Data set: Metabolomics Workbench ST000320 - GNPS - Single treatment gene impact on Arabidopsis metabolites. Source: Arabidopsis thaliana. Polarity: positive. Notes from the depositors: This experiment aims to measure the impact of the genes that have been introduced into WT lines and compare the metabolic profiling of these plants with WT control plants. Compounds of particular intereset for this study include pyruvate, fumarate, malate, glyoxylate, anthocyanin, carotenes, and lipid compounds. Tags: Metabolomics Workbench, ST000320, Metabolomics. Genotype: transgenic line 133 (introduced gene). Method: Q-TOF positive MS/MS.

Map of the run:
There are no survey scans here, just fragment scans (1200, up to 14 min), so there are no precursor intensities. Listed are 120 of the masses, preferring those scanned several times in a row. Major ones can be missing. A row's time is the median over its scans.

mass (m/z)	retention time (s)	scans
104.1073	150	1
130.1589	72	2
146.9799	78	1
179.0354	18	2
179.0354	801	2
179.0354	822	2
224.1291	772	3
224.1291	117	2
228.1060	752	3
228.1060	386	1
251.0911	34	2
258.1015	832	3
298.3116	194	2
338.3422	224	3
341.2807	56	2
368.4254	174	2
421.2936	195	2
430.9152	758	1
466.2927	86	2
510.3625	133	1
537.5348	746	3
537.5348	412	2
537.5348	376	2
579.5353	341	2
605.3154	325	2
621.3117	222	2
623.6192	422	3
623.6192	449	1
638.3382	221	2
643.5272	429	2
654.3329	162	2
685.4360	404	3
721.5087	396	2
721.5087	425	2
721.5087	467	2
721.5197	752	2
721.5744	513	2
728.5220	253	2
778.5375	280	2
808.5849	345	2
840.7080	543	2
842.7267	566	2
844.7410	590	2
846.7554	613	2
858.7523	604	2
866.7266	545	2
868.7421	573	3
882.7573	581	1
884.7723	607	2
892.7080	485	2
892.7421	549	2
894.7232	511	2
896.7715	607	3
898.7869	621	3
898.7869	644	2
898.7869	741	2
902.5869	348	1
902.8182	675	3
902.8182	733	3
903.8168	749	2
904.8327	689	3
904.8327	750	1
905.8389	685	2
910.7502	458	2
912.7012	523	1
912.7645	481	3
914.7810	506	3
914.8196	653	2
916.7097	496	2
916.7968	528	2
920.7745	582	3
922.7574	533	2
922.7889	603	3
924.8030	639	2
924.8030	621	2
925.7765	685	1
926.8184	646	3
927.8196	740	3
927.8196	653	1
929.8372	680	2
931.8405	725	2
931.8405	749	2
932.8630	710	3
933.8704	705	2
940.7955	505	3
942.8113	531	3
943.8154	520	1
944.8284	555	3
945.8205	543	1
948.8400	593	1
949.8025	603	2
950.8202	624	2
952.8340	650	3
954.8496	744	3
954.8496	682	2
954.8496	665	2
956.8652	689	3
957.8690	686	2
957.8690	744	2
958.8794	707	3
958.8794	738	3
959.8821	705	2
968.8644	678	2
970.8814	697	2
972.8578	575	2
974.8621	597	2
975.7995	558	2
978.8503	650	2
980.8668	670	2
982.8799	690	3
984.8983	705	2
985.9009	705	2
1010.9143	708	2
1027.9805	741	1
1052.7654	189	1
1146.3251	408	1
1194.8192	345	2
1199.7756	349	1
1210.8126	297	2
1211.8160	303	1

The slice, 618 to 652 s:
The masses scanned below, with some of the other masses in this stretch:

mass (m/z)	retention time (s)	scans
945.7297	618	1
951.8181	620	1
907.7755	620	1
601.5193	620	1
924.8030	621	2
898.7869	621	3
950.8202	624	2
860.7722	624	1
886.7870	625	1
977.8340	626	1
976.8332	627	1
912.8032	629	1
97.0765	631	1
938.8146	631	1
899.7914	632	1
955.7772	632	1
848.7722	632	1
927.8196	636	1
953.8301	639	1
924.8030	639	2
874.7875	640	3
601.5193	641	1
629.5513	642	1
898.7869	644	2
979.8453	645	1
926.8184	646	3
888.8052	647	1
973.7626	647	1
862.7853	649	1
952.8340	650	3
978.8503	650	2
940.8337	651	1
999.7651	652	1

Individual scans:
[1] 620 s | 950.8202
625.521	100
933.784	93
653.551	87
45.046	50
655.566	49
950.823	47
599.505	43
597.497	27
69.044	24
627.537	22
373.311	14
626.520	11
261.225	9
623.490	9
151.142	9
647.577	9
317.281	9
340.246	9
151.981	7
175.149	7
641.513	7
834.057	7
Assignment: Ion formula C61H108NO6+; adduct and structure open.

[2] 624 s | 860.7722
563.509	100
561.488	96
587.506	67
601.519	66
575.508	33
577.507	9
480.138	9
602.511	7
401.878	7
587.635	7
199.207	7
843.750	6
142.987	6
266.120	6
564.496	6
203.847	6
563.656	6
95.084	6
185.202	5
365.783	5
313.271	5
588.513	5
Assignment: Tentative composition C54H102NO6+. A better scan would help confirm this.

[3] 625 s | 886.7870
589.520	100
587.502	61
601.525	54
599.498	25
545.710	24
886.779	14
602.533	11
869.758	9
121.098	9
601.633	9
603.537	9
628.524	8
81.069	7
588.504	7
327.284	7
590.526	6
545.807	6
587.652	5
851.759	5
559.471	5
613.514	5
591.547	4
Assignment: Ion formula C56H104NO6+; adduct and structure open. (p = 1.00). Class: Glycerolipids.
Peak assignments: m/z 886.779 C56H104NO6+ (precursor); m/z 869.758 C56H101O6+; m/z 602.533 C35H72NO6+; m/z 589.520 C38H69O4+; m/z 587.502 C38H67O4+; m/z 559.471 C36H63O4+

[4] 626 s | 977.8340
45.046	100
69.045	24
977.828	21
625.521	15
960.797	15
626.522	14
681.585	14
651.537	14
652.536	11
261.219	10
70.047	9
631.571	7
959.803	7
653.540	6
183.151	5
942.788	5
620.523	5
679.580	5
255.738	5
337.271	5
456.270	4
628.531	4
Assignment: Ion formula C63H110NO6+; adduct and structure open. What was isolated is the M+1 isotope of that ion.

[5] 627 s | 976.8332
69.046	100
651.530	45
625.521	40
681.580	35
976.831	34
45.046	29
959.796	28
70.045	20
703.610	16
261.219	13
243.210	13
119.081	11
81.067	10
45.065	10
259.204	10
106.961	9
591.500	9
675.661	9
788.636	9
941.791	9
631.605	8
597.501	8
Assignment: Level 3: TG 60:8 | C63H106O6 | [M+NH4]+.
Peak assignments: m/z 976.831 C63H110NO6+ (precursor); m/z 941.791 C63H105O5+; m/z 703.610 C44H81NO5+•; m/z 681.580 C45H77O4+; m/z 675.661 C45H87O3+; m/z 259.204 C18H27O+; m/z 243.210 C18H27+

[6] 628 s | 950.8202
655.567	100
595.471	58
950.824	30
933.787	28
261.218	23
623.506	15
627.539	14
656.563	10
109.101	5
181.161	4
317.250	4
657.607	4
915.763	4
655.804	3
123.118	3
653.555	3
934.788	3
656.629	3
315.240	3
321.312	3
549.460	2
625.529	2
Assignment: [M+NH4]+ of TG 58:7, C61H104O6 (rule-based lipid annotation).
Peak assignments: m/z 950.824 C61H108NO6+ (precursor); m/z 933.787 C61H105O6+; m/z 656.563 C42H74NO4+; m/z 655.567 C43H75O4+; m/z 595.471 C39H63O4+; m/z 109.101 C8H13+

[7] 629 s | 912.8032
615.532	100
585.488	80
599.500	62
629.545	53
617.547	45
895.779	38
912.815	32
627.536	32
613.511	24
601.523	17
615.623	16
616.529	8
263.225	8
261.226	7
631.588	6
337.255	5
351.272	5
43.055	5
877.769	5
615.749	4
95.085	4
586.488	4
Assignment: triacylglycerol; TG 55:5; C58H102O6; [M+NH4]+.
Peak assignments: m/z 627.536 C41H71O4+; m/z 617.547 C40H73O4+; m/z 616.529 C39H70NO4+; m/z 615.532 C40H71O4+; m/z 599.500 C39H67O4+; m/z 585.488 C38H65O4+; m/z 95.085 C7H11+; m/z 43.055 C3H7+

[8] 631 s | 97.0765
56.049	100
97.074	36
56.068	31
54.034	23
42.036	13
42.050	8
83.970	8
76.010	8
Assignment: Tentative composition C5H9N2+. The call may need more than this one scan. (p = 0.81).
Peak assignments: m/z 56.049 C3H6N+; m/z 54.034 C3H4N+

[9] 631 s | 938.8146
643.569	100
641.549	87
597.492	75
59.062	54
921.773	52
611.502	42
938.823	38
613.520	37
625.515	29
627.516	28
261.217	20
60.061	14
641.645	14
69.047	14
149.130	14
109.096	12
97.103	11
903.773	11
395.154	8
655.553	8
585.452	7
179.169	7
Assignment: Tentative composition C60H108NO6+.

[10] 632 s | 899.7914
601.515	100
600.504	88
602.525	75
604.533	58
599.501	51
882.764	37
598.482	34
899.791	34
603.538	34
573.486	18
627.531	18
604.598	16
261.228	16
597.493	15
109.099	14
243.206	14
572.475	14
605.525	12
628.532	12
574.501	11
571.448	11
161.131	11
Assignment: Ion formula C57H104NO6+; adduct and structure open. (p = 0.97) Class: Glycerolipids. What was isolated is the M+1 isotope of that ion.

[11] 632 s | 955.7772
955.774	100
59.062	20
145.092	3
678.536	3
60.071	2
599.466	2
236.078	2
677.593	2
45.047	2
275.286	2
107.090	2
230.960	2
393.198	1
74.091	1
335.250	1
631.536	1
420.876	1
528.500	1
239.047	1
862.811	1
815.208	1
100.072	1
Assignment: Ion formula C61H104NaO6+; adduct and structure open. Another ion of the same compound would help confirm this.

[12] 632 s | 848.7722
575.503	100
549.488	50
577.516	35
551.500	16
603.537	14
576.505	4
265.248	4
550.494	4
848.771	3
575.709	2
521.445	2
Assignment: Level 3: TG 50:2 | C53H98O6 | [M+NH4]+. Sum composition; the individual chains are not resolved.
Peak assignments: m/z 848.771 C53H102NO6+ (precursor); m/z 577.516 C37H69O4+; m/z 575.503 C37H67O4+; m/z 551.500 C35H67O4+; m/z 549.488 C35H65O4+

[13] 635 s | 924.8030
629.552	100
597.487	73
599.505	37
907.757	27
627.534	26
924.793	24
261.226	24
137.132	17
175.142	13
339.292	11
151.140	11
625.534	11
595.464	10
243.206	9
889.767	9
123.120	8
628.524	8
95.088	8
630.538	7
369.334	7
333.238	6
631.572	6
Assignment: Ion formula C59H106NO6+; adduct and structure open.

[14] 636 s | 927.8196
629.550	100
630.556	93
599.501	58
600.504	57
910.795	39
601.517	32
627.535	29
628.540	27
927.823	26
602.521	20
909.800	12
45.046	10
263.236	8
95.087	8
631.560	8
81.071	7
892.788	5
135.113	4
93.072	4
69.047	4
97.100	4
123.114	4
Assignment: Tentative composition C59H108NO6+.

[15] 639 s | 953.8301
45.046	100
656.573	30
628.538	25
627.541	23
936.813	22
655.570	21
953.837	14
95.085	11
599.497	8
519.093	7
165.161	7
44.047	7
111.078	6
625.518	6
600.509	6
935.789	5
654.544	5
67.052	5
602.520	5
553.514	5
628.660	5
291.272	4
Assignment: Tentative composition C60H109N2O6+. Another ion of the same compound would help confirm this.

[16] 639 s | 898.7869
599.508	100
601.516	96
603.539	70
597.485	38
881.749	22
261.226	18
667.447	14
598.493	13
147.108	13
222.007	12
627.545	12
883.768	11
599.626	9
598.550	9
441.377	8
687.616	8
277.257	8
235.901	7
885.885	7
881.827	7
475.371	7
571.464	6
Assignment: Ion formula C57H104NO6+; adduct and structure open. (p = 1.00). Class: Glycerolipids.
Peak assignments: m/z 601.516 C39H69O4+; m/z 598.493 C39H66O4+•; m/z 597.485 C39H65O4+

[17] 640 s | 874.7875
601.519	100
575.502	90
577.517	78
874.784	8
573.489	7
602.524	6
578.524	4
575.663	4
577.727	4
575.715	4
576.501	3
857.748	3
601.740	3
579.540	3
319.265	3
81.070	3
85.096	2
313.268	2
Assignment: [M+NH4]+ of TG 52:3, C55H100O6 (rule-based lipid annotation).
Peak assignments: m/z 874.784 C55H104NO6+ (precursor); m/z 601.519 C39H69O4+; m/z 577.517 C37H69O4+; m/z 575.502 C37H67O4+; m/z 573.489 C37H65O4+

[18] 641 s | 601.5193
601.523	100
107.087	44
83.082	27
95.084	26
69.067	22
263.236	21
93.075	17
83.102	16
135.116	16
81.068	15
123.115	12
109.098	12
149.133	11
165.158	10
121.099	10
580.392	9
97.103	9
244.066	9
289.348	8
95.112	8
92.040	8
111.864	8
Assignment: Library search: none. No formula scored well. Fragments with one fitting formula: 149.133 C11H17+, 135.116 C10H15+.

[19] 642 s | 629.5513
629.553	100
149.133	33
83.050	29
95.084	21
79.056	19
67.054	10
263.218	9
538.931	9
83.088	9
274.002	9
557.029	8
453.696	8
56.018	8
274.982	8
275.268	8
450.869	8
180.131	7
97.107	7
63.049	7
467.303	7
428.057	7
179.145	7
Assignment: Tentative composition C41H73O4+.

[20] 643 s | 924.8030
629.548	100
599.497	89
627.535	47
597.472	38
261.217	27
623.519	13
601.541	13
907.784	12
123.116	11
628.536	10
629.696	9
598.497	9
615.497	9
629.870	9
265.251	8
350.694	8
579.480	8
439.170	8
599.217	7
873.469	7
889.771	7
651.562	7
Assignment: Ion formula C59H106NO6+; adduct and structure open. (p = 0.99). Class: Glycerolipids.
Peak assignments: m/z 629.696 C45H89+; m/z 629.548 C41H73O4+; m/z 627.535 C41H71O4+; m/z 615.497 C39H67O5+; m/z 597.472 C38H63NO4+•; m/z 265.251 C18H33O+; m/z 123.116 C9H15+

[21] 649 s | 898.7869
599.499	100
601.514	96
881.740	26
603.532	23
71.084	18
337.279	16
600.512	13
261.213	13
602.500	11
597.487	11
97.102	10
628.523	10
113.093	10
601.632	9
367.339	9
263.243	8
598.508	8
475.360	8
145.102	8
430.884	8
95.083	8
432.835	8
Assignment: Lipid: TG 54:5 (C57H100O6, [M+NH4]+). Sum composition; the individual chains are not resolved.
Peak assignments: m/z 603.532 C39H71O4+; m/z 600.512 C39H68O4+•; m/z 597.487 C39H65O4+

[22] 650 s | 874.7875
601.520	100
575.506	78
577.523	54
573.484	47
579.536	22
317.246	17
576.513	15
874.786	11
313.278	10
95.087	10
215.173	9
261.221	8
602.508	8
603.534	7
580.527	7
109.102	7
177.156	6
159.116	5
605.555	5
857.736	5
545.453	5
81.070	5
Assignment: [M+NH4]+ of TG 52:3, C55H100O6 (rule-based lipid annotation).
Peak assignments: m/z 874.786 C55H104NO6+ (precursor); m/z 603.534 C39H71O4+; m/z 601.520 C39H69O4+; m/z 580.527 C36H70NO4+; m/z 579.536 C37H71O4+; m/z 545.453 C35H61O4+; m/z 317.246 C21H33O2+; m/z 261.221 C18H29O+; m/z 159.116 C12H15+; m/z 109.102 C8H13+; m/z 81.070 C6H9+

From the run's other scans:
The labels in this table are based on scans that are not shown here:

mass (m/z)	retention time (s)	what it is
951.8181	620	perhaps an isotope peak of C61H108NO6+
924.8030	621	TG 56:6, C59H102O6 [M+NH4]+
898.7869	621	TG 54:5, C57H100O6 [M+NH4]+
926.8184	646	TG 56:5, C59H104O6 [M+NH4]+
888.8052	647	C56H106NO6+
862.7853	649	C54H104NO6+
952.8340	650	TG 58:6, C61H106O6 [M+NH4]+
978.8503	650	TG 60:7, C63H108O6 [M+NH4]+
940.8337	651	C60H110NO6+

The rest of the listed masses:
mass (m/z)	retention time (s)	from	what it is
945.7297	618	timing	probably [M+K]+ of the molecule that gives 924.8030 (TG 56:6)
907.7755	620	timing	probably [M+H]+ of the molecule that gives 924.8030 (TG 56:6)
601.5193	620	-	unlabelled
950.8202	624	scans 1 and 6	TG 58:7, C61H104O6 [M+NH4]+
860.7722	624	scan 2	tentatively C54H102NO6+
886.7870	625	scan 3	C56H104NO6+
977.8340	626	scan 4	perhaps an isotope peak of C63H110NO6+
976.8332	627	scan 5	TG 60:8, C63H106O6 [M+NH4]+
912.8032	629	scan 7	TG 55:5, C58H102O6 [M+NH4]+
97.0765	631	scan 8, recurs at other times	tentatively C5H9N2+ (perhaps background, or a peak's tail)
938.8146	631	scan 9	tentatively C60H108NO6+
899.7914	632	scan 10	perhaps an isotope peak of C57H104NO6+
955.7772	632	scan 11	probably C61H104NaO6+
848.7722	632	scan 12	TG 50:2, C53H98O6 [M+NH4]+
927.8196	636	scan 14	perhaps an isotope peak of C59H108NO6+
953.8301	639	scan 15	tentatively C60H109N2O6+
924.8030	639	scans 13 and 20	probably C59H106NO6+
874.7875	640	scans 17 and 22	TG 52:3, C55H100O6 [M+NH4]+
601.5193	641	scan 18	unlabelled
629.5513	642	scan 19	tentatively C41H73O4+
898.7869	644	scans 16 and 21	TG 54:5, C57H100O6 [M+NH4]+
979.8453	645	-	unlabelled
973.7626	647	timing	probably [M+K]+ of the molecule that gives 952.8340 (TG 58:6)
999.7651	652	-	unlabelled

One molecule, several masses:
- At 621 s, 3 masses probably come from one molecule, TG 56:6 (C59H102O6): 924.8030 [M+NH4]+, 907.7755 [M+H]+ and 945.7297 [M+K]+.
- At 650 s, 2 masses probably come from one molecule, TG 58:6 (C61H106O6): 952.8340 [M+NH4]+ and 973.7626 [M+K]+.